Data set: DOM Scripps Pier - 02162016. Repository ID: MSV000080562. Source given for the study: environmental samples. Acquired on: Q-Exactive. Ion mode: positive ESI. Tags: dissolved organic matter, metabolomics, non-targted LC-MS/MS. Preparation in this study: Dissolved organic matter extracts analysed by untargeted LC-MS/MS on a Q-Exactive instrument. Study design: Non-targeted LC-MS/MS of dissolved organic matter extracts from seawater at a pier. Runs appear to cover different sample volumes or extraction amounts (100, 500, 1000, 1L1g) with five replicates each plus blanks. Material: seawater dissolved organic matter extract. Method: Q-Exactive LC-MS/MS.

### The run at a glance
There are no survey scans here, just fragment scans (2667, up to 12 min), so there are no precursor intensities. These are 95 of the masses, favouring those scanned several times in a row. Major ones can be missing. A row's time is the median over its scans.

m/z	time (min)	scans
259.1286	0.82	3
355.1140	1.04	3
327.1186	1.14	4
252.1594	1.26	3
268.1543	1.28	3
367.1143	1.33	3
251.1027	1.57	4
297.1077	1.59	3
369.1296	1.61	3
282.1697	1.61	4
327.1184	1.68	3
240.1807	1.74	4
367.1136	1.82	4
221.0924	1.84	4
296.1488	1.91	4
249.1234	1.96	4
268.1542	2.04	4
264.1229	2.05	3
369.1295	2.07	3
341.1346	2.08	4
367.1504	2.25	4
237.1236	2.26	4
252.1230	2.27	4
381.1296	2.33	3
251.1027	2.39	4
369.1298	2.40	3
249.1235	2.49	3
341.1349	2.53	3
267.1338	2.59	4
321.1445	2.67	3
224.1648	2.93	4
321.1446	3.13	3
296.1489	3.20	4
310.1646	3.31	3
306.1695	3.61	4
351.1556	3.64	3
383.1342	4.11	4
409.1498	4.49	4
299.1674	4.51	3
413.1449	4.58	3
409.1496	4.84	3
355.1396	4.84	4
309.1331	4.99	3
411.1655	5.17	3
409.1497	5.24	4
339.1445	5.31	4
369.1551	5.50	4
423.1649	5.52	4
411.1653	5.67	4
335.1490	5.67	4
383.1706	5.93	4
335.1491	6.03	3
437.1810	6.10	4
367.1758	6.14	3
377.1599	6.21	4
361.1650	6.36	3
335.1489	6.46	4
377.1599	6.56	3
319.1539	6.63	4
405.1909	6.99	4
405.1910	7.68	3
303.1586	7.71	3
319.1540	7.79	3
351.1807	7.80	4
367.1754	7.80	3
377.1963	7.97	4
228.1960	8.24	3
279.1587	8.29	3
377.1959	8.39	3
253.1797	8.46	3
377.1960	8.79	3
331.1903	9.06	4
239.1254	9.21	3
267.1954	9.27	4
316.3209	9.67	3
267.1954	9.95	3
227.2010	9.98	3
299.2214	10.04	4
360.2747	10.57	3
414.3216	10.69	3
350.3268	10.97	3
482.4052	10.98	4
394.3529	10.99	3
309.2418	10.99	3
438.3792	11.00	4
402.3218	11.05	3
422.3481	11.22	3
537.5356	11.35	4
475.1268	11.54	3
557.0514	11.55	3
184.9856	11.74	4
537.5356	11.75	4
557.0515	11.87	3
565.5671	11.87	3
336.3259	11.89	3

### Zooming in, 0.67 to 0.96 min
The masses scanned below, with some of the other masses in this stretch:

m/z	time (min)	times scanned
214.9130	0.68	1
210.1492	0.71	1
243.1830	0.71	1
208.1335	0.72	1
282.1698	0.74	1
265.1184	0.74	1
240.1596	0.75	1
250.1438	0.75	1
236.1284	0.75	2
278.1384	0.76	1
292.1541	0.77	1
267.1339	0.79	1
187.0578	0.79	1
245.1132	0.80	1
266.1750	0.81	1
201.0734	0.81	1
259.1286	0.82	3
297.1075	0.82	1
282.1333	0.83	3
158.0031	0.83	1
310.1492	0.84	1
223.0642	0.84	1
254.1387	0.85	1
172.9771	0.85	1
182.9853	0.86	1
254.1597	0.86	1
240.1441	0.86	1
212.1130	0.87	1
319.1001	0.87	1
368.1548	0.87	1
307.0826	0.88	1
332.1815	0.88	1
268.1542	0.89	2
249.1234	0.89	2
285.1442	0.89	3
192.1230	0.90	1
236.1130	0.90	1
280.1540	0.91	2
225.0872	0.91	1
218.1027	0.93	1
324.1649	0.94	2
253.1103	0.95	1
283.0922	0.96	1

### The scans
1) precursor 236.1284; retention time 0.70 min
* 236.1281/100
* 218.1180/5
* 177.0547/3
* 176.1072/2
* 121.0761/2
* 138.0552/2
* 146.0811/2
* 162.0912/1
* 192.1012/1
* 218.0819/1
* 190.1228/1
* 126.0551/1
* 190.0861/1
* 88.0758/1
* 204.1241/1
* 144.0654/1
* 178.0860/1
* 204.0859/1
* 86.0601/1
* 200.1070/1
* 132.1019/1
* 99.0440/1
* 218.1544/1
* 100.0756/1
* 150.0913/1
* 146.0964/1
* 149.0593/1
Composition C13H18NO3+; not identified further.
Peak formulas, by exact mass:
- 236.1281 precursor
- 218.1180 C13H16NO2+ (loss of H2O)
- 200.1070 C13H14NO+ (loss of 2 H2O)
- 192.1012 C11H14NO2+ (loss of C2H4O)
- 190.1228 C12H16NO+ (loss of CH2O2)
- 190.0861 C11H12NO2+ (loss of C2H6O)
- 178.0860 C10H12NO2+ (loss of C3H6O)
- 177.0547 C10H9O3+ (loss of C3H9N)
- 176.1072 C11H14NO+ (loss of C2H4O2)
- 162.0912 C10H12NO+ (loss of C3H6O2)
- 150.0913 C9H12NO+ (loss of C4H6O2)
- 149.0593 C9H9O2+ (loss of C4H9NO)
- 146.0964 C10H12N+ (loss of C3H6O3)
- 146.0811 C6H12NO3+ (loss of C7H6)
- 144.0654 C6H10NO3+ (loss of C7H8)
- 138.0552 C7H8NO2+ (loss of C6H10O)
- 132.1019 C6H14NO2+ (loss of C7H4O)
- 126.0551 C6H8NO2+ (loss of C7H10O)
- 100.0756 C5H10NO+ (loss of C8H8O2)
- 99.0440 C5H7O2+ (loss of C8H11NO)
- 88.0758 C4H10NO+ (loss of C9H8O2)
- 86.0601 C4H8NO+ (loss of C9H10O2)

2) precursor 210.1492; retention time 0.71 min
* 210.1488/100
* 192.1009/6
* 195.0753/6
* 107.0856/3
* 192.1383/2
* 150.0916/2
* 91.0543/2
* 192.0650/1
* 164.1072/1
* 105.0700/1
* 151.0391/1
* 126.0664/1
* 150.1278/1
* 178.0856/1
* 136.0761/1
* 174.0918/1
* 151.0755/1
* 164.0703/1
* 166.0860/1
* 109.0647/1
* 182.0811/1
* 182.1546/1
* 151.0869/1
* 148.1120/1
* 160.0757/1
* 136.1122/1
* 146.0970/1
Tentative composition C12H20NO2+.

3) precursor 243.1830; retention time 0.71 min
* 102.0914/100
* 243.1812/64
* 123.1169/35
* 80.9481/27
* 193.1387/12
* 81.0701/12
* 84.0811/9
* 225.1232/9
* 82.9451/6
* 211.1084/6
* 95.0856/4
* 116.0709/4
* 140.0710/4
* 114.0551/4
By mass alone: 123.1169 C9H15+, 102.0914 C5H12NO+, 84.0811 C5H10N+, 81.0701 C6H9+.

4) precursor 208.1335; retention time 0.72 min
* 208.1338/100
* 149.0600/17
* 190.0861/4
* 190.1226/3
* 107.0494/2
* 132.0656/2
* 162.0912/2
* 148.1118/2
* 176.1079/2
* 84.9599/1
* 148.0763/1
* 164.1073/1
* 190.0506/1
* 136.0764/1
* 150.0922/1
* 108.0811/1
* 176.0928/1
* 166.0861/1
Composition C12H18NO2+; not identified further.
Peak formulas, by exact mass:
- 208.1338 precursor
- 190.1226 C12H16NO+ (loss of H2O)
- 176.1079 C11H14NO+ (loss of CH4O)
- 166.0861 C9H12NO2+ (loss of C3H6)
- 164.1073 C10H14NO+ (loss of C2H4O)
- 162.0912 C10H12NO+ (loss of C2H6O)
- 150.0922 C9H12NO+ (loss of C3H6O)
- 149.0600 C9H9O2+ (loss of C3H9N)
- 148.1118 C10H14N+ (loss of C2H4O2)
- 148.0763 C9H10NO+ (loss of C3H8O)
- 136.0764 C8H10NO+ (loss of C4H8O)
- 108.0811 C7H10N+ (loss of C5H8O2)
- 107.0494 C7H7O+ (loss of C5H11NO)

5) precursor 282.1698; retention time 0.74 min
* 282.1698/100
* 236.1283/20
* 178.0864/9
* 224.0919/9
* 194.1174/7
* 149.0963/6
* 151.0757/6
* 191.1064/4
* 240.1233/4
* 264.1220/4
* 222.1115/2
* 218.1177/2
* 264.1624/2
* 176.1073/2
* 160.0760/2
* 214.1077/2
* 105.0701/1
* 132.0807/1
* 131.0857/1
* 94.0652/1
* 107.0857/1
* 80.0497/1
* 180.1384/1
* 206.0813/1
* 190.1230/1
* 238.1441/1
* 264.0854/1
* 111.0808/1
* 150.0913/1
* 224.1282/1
Composition C15H24NO4+; not identified further.
Peak formulas, by exact mass:
- 282.1698 precursor
- 240.1233 C12H18NO4+ (loss of C3H6)
- 238.1441 C13H20NO3+ (loss of C2H4O)
- 236.1283 C13H18NO3+ (loss of C2H6O)
- 224.1282 C12H18NO3+ (loss of C3H6O)
- 224.0919 C11H14NO4+ (loss of C4H10)
- 218.1177 C13H16NO2+
- 214.1077 C10H16NO4+ (loss of C5H8)
- 194.1174 C11H16NO2+ (loss of C4H8O2)
- 191.1064 C12H15O2+ (loss of C3H9NO2)
- 190.1230 C12H16NO+ (loss of C3H8O3)
- 180.1384 C11H18NO+ (loss of C4H6O3)
- 178.0864 C10H12NO2+ (loss of C5H12O2)
- 176.1073 C11H14NO+ (loss of C4H10O3)
- 151.0757 C9H11O2+ (loss of C6H13NO2)
- 150.0913 C9H12NO+ (loss of C6H12O3)
- 149.0963 C10H13O+ (loss of C5H11NO3)
- 132.0807 C9H10N+ (loss of C6H14O4)
- 131.0857 C10H11+ (loss of C5H13NO4)
- 111.0808 C7H11O+ (loss of C8H13NO3)
- 107.0857 C8H11+ (loss of C7H13NO4)
- 105.0701 C8H9+ (loss of C7H15NO4)
- 94.0652 C6H8N+ (loss of C9H16O4)
- 80.0497 C5H6N+

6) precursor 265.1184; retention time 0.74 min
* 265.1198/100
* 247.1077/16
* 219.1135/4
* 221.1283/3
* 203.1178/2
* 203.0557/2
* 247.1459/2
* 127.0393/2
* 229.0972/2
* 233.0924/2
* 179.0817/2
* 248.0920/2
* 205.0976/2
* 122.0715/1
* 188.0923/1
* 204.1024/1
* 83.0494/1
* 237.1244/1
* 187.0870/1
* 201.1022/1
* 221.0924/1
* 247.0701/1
Composition C13H17N2O4+; not identified further.
Peak formulas, by exact mass:
- 265.1198 precursor
- 248.0920 C13H14NO4+ (loss of NH3)
- 247.1077 C13H15N2O3+ (loss of H2O)
- 237.1244 C12H17N2O3+ (loss of CO)
- 233.0924 C12H13N2O3+ (loss of CH4O)
- 229.0972 C13H13N2O2+ (loss of 2 H2O)
- 221.1283 C12H17N2O2+ (loss of CO2)
- 221.0924 C11H13N2O3+ (loss of C2H4O)
- 219.1135 C12H15N2O2+ (loss of CH2O2)
- 205.0976 C11H13N2O2+ (loss of C2H4O2)
- 204.1024 C12H14NO2+ (loss of CH3NO2)
- 203.1178 C12H15N2O+ (loss of CH2O3)
- 201.1022 C12H13N2O+ (loss of CH2O2 + H2O)
- 188.0923 C8H14NO4+ (loss of C5H3N)
- 187.0870 C11H11N2O+ (loss of C2H6O3)
- 179.0817 C9H11N2O2+ (loss of C4H6O2)
- 127.0393 C6H7O3+ (loss of C7H10N2O)
- 83.0494 C5H7O+ (loss of C8H10N2O3)

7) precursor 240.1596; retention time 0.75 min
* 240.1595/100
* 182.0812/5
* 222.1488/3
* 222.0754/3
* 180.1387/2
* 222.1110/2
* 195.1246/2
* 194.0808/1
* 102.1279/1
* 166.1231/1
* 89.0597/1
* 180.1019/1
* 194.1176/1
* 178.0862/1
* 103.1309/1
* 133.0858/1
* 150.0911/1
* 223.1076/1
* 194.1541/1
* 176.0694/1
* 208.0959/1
Tentative composition C13H22NO3+.
Peak formulas, by exact mass:
- 240.1595 precursor
- 222.1488 C13H20NO2+ (loss of H2O)
- 194.1541 C12H20NO+ (loss of CH2O2)
- 194.1176 C11H16NO2+ (loss of C2H6O)
- 182.0812 C9H12NO3+ (loss of C4H10)
- 180.1387 C11H18NO+ (loss of C2H4O2)
- 180.1019 C10H14NO2+ (loss of C3H8O)
- 178.0862 C10H12NO2+
- 166.1231 C10H16NO+ (loss of C3H6O2)
- 150.0911 C9H12NO+ (loss of C4H10O2)
- 102.1279 C6H16N+ (loss of C7H6O3)

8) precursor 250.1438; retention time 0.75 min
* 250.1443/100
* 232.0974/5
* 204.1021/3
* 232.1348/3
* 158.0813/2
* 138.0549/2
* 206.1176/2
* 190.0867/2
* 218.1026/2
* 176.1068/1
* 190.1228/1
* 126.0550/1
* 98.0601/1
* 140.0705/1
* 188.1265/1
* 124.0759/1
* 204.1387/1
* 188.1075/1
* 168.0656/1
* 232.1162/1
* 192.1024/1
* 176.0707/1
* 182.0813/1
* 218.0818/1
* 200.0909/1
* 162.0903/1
Composition C14H20NO3+; not identified further.
Peak formulas, by exact mass:
- 250.1443 precursor
- 206.1176 C12H16NO2+ (loss of C2H4O)
- 204.1387 C13H18NO+ (loss of CH2O2)
- 204.1021 C12H14NO2+ (loss of C2H6O)
- 192.1024 C11H14NO2+ (loss of C3H6O)
- 190.1228 C12H16NO+ (loss of C2H4O2)
- 190.0867 C11H12NO2+ (loss of C3H8O)
- 188.1075 C12H14NO+ (loss of C2H6O2)
- 182.0813 C9H12NO3+ (loss of C5H8)
- 176.1068 C11H14NO+ (loss of C3H6O2)
- 176.0707 C10H10NO2+ (loss of C4H10O)
- 168.0656 C8H10NO3+ (loss of C6H10)
- 158.0813 C7H12NO3+ (loss of C7H8)
- 140.0705 C7H10NO2+ (loss of C7H10O)
- 138.0549 C7H8NO2+ (loss of C7H12O)
- 126.0550 C6H8NO2+ (loss of C8H12O)
- 124.0759 C7H10NO+ (loss of C7H10O2)
- 98.0601 C5H8NO+ (loss of C9H12O2)

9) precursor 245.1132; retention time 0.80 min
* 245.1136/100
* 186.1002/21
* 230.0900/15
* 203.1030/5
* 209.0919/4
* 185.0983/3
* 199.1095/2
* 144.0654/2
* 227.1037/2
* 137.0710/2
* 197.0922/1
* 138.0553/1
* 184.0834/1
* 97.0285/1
Likely palythine, COC1C(=N)CC(O)(CO)CC1=NCC(=O)O (C10H16N2O5, [M+H]+). Likely class: Carboxylic acids and derivatives.
Peak formulas, by exact mass:
- 245.1136 precursor
- 230.0900 C9H14N2O5+•
- 227.1037 C10H15N2O4+ (loss of H2O)
- 209.0919 C10H13N2O3+ (loss of 2 H2O)
- 203.1030 C8H15N2O4+ (loss of C2H2O)
- 197.0922 C9H13N2O3+ (loss of CH4O2)
- 144.0654 C6H10NO3+ (loss of C4H7NO2)
- 138.0553 C7H8NO2+ (loss of C3H9NO3)
- 137.0710 C7H9N2O+ (loss of C3H8O4)
- 97.0285 C5H5O2+ (loss of C5H12N2O3)
Structure candidates for C10H16N2O5 [M+H]+, most likely first:
- 0.83 palythine, COC1C(=N)CC(O)(CO)CC1=NCC(=O)O
- 0.17 not listed

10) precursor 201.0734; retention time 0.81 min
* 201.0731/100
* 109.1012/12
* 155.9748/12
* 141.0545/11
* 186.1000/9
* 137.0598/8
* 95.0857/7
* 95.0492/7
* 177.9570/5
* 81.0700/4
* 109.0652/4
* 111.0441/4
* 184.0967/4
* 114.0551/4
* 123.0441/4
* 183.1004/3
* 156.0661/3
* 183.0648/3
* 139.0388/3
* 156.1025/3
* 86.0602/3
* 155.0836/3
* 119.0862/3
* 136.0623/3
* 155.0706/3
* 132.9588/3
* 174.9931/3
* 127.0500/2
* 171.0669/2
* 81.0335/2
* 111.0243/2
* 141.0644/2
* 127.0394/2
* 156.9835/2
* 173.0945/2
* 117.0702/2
Tentative composition C7H14NaO5+. A better scan would help confirm this.

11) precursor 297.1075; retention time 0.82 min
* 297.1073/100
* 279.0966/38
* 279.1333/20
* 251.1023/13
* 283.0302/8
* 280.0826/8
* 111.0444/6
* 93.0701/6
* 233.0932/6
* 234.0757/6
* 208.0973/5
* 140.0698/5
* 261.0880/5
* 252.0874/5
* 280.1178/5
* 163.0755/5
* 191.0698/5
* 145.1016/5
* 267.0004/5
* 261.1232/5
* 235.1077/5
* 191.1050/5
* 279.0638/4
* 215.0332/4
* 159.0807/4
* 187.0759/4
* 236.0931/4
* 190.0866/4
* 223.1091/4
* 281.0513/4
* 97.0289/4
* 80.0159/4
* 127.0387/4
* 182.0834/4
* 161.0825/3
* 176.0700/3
Tentative composition C13H17N2O6+. A better scan would help confirm this.
Peak formulas, by exact mass:
- 297.1073 precursor
- 280.0826 C13H14NO6+ (loss of NH3)
- 261.0880 C13H13N2O4+ (loss of 2 H2O)
- 252.0874 C12H14NO5+ (loss of CH3NO)
- 251.1023 C12H15N2O4+ (loss of CH2O2)
- 235.1077 C12H15N2O3+ (loss of CH2O3)
- 234.0757 C12H12NO4+ (loss of CH5NO2)
- 233.0932 C12H13N2O3+ (loss of CH2O2 + H2O)
- 215.0332 C12H7O4+
- 208.0973 C11H14NO3+ (loss of C2H3NO3)
- 191.0698 C11H11O3+ (loss of C2H6N2O3)
- 190.0866 C11H12NO2+ (loss of C2H5NO4)
- 187.0759 C12H11O2+ (loss of CH6N2O4)
- 176.0700 C10H10NO2+ (loss of C3H7NO4)
- 163.0755 C10H11O2+ (loss of C3H6N2O4)
- 159.0807 C11H11O+ (loss of C2H6N2O5)
- 145.1016 C11H13+ (loss of C2H4N2O6)
- 140.0698 C7H10NO2+ (loss of C6H7NO4)
- 127.0387 C6H7O3+ (loss of C7H10N2O3)
- 111.0444 C6H7O2+ (loss of C7H10N2O4)
- 97.0289 C5H5O2+
- 93.0701 C7H9+
Structure candidates for C13H16N2O6 [M+H]+, most likely first:
- 0.10 O=C(O)CCCN=CC=C1C=C(C(=O)O)NC(C(=O)O)C1
- 0.03 O=C(O)CCC(N=CC=C1C=C(C(=O)O)NCC1)C(=O)O
- 0.03 Cc1ncc(CO)c(C=NC(CCC(=O)O)C(=O)O)c1O
- 0.84 not listed

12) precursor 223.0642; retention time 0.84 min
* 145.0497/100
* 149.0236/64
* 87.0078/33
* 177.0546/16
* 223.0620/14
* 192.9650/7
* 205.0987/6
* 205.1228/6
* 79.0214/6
By mass alone: 145.0497 C6H9O4+, 87.0078 C3H3O3+.

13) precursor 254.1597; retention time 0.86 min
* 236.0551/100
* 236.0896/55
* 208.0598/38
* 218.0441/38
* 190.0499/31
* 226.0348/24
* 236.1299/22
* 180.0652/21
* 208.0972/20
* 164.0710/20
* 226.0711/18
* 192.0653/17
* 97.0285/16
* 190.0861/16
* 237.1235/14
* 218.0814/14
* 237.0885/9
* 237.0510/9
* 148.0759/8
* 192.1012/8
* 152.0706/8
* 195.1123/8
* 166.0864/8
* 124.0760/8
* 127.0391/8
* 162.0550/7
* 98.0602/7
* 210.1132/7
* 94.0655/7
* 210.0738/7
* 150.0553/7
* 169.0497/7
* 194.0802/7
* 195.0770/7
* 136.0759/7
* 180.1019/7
By mass alone: 94.0655 C6H8N+.

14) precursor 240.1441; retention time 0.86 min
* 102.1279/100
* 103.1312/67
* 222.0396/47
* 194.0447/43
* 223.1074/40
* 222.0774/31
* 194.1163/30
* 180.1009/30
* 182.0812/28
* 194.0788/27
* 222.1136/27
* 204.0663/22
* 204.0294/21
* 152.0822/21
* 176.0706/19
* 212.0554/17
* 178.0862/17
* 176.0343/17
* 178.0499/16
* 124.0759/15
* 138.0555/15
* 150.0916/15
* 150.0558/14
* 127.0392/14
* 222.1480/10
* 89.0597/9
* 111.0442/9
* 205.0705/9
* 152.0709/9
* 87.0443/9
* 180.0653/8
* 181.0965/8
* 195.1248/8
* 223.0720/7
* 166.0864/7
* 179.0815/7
Composition C9H22NO6+; not identified further. A better scan would help confirm this.

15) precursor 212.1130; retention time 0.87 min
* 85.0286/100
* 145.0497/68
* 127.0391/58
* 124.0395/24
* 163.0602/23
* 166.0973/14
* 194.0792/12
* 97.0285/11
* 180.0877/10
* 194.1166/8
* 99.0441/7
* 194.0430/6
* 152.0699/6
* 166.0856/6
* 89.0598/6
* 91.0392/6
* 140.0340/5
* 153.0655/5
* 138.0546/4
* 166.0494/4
Composition C7H18NO6+; not identified further.
Peak formulas, by exact mass:
- 180.0877 C6H14NO5+ (loss of CH4O)
- 163.0602 C6H11O5+
- 145.0497 C6H9O4+
- 127.0391 C6H7O3+
- 99.0441 C5H7O2+
- 97.0285 C5H5O2+
- 91.0392 C3H7O3+ (loss of C4H11NO3)
- 89.0598 C4H9O2+ (loss of C3H9NO4)
- 85.0286 C4H5O2+

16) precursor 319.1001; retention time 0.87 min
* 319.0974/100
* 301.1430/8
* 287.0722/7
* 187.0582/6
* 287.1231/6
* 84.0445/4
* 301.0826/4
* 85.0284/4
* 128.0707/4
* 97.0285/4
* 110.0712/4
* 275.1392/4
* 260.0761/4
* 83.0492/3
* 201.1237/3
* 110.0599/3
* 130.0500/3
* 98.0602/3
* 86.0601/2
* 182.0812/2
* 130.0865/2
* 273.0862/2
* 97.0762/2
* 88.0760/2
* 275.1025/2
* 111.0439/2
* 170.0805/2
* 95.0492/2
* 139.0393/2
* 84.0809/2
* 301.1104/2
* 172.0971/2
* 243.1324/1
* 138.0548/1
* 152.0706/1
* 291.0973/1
Losses from the precursor: C5H8O4 to 187.0582. By mass alone: 172.0971 C8H14NO3+, 152.0706 C8H10NO2+, 139.0393 C7H7O3+, 138.0548 C7H8NO2+, 130.0865 C6H12NO2+, 130.0500 C5H8NO3+, 128.0707 C6H10NO2+, 111.0439 C6H7O2+, 110.0712 C5H8N3+, 110.0599 C6H8NO+, 98.0602 C5H8NO+, 97.0762 C5H9N2+, 97.0285 C5H5O2+, 95.0492 C6H7O+, 88.0760 C4H10NO+, 86.0601 C4H8NO+, 85.0284 C4H5O2+, 84.0809 C5H10N+, 84.0445 C4H6NO+, 83.0492 C5H7O+. Possible markers: 110.0712 (histidine immonium), 84.0809 (lysine or pipecolate immonium), 84.0445 (glutamate or glutamine fragment).

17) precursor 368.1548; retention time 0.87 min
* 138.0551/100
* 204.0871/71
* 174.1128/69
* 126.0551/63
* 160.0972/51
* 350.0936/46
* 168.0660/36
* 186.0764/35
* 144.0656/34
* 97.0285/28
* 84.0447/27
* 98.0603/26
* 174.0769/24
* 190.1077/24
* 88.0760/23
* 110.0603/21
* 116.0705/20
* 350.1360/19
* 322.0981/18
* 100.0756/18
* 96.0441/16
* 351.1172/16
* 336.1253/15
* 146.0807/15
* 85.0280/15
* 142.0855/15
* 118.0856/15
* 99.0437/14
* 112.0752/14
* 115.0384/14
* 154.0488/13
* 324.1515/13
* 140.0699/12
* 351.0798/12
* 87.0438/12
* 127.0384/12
C14H26NO10+; most likely C14H25NO10 as [M+H]+. No structure assigned.
Peak formulas, by exact mass:
- 204.0871 C8H14NO5+ (loss of C6H12O5)
- 190.1077 C8H16NO4+ (loss of C6H10O6)
- 186.0764 C8H12NO4+ (loss of C6H14O6)
- 174.1128 C8H16NO3+ (loss of C6H10O7)
- 174.0769 C7H12NO4+ (loss of C7H14O6)
- 168.0660 C8H10NO3+
- 160.0972 C7H14NO3+
- 146.0807 C6H12NO3+
- 144.0656 C6H10NO3+
- 142.0855 C7H12NO2+
- 140.0699 C7H10NO2+
- 138.0551 C7H8NO2+
- 127.0384 C6H7O3+
- 126.0551 C6H8NO2+
- 118.0856 C5H12NO2+
- 116.0705 C5H10NO2+
- 115.0384 C5H7O3+
- 112.0752 C6H10NO+
- 110.0603 C6H8NO+
- 100.0756 C5H10NO+
- 99.0437 C5H7O2+
- 98.0603 C5H8NO+
- 97.0285 C5H5O2+
- 96.0441 C5H6NO+
- 88.0760 C4H10NO+
- 87.0438 C4H7O2+
- 85.0280 C4H5O2+
- 84.0447 C4H6NO+

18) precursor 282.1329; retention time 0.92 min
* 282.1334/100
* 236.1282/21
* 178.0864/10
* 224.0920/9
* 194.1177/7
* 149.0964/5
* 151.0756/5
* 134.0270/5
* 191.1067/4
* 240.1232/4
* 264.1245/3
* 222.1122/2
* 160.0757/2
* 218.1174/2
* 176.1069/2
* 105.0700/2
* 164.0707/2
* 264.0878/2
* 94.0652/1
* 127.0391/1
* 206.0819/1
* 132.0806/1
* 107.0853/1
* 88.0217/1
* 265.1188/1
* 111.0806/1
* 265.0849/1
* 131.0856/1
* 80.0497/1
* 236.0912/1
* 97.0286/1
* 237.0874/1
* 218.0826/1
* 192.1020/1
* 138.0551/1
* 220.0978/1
C14H20NO5+; most likely C14H19NO5 as [M+H]+. No structure assigned.
Peak formulas, by exact mass:
- 282.1334 precursor
- 240.1232 C12H18NO4+ (loss of C2H2O)
- 236.1282 C13H18NO3+ (loss of CH2O2)
- 236.0912 C12H14NO4+ (loss of C2H6O)
- 224.0920 C11H14NO4+ (loss of C3H6O)
- 222.1122 C12H16NO3+ (loss of C2H4O2)
- 220.0978 C12H14NO3+ (loss of C2H6O2)
- 218.1174 C13H16NO2+ (loss of CH2O2 + H2O)
- 206.0819 C11H12NO3+ (loss of C3H8O2)
- 194.1177 C11H16NO2+ (loss of C3H4O3)
- 192.1020 C11H14NO2+ (loss of C3H6O3)
- 191.1067 C12H15O2+ (loss of C2H5NO3)
- 178.0864 C10H12NO2+ (loss of C4H8O3)
- 176.1069 C11H14NO+ (loss of C3H6O4)
- 164.0707 C9H10NO2+ (loss of C5H10O3)
- 160.0757 C10H10NO+ (loss of C4H10O4)
- 151.0756 C9H11O2+ (loss of C5H9NO3)
- 149.0964 C10H13O+ (loss of C4H7NO4)
- 138.0551 C7H8NO2+ (loss of C7H12O3)
- 132.0806 C9H10N+ (loss of C5H10O5)
- 131.0856 C10H11+ (loss of C4H9NO5)
- 127.0391 C6H7O3+ (loss of C8H13NO2)
- 111.0806 C7H11O+ (loss of C7H9NO4)
- 107.0853 C8H11+ (loss of C6H9NO5)
- 105.0700 C8H9+ (loss of C6H11NO5)
- 97.0286 C5H5O2+ (loss of C9H15NO3)
- 94.0652 C6H8N+ (loss of C8H12O5)
- 80.0497 C5H6N+
Structure candidates for C14H19NO5 [M+H]+, most likely first:
- 0.22 CC(=O)C=CC=C(C)C1CNC(C(=O)O)C1CC(=O)O (in silico)
- 0.78 not listed

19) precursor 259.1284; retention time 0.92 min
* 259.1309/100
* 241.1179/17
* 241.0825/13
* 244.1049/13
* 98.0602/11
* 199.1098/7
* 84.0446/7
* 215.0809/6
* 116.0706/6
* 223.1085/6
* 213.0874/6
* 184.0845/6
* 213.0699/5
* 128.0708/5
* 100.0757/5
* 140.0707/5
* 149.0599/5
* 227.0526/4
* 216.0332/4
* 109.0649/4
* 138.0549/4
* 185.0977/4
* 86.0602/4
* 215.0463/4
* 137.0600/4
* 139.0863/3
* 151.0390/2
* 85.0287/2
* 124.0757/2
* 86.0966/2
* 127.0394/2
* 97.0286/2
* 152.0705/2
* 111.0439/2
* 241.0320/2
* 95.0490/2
Losses from the precursor: H2O to 241.1179, 2 H2O to 223.1085, C2H6O to 213.0874. By mass alone: 152.0705 C8H10NO2+, 140.0707 C7H10NO2+, 138.0549 C7H8NO2+, 128.0708 C6H10NO2+, 127.0394 C6H7O3+, 124.0757 C7H10NO+, 116.0706 C5H10NO2+, 111.0439 C6H7O2+, 109.0649 C7H9O+, 100.0757 C5H10NO+, 98.0602 C5H8NO+, 97.0286 C5H5O2+, 95.0490 C6H7O+, 86.0966 C5H12N+, 86.0602 C4H8NO+, 85.0287 C4H5O2+, 84.0446 C4H6NO+. Possible markers: 84.0446 (glutamate or glutamine fragment).

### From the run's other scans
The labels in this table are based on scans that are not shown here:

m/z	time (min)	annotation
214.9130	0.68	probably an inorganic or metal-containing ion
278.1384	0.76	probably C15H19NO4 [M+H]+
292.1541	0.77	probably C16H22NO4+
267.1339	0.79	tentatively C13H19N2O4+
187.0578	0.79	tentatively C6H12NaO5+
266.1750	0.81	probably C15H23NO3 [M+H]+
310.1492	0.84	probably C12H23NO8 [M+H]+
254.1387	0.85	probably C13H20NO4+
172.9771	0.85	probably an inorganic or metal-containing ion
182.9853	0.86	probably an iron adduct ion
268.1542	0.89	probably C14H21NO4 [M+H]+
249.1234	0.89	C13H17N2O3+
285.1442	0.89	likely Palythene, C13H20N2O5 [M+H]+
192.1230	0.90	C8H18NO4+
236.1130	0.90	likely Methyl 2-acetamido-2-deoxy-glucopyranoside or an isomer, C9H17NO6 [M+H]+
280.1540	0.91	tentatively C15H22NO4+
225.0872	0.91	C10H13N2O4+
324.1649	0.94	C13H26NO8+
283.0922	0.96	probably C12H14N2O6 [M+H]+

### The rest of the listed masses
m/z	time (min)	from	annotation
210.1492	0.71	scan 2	tentatively C12H20NO2+
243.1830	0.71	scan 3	no label
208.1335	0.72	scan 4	C12H18NO2+
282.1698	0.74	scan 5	C15H24NO4+
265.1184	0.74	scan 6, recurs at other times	C13H17N2O4+ (perhaps background, or a peak's tail)
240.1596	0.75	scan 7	tentatively C13H22NO3+
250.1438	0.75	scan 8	C14H20NO3+
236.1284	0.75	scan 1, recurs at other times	C13H18NO3+ (perhaps background, or a peak's tail)
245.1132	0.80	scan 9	likely palythine, C10H16N2O5 [M+H]+
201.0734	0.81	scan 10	tentatively C7H14NaO5+
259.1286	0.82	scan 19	no label
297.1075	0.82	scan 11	tentatively C13H17N2O6+
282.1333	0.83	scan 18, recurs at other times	probably C14H19NO5 [M+H]+ (perhaps background, or a peak's tail)
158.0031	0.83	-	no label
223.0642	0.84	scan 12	no label
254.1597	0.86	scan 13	no label
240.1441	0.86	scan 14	probably C9H22NO6+
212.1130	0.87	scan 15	C7H18NO6+
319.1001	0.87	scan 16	no label
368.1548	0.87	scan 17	probably C14H25NO10 [M+H]+
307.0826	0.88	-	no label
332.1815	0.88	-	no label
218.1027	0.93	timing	probably [M+H-H2O]+ of the molecule that gives 236.1130 (likely Methyl 2-acetamido-2-deoxy-glucopyranoside or an isomer)
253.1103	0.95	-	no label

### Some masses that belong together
- At 0.90 min, 2 masses probably come from one molecule, likely Methyl 2-acetamido-2-deoxy-glucopyranoside or an isomer (C9H17NO6): 236.1130 [M+H]+ and 218.1027 [M+H-H2O]+.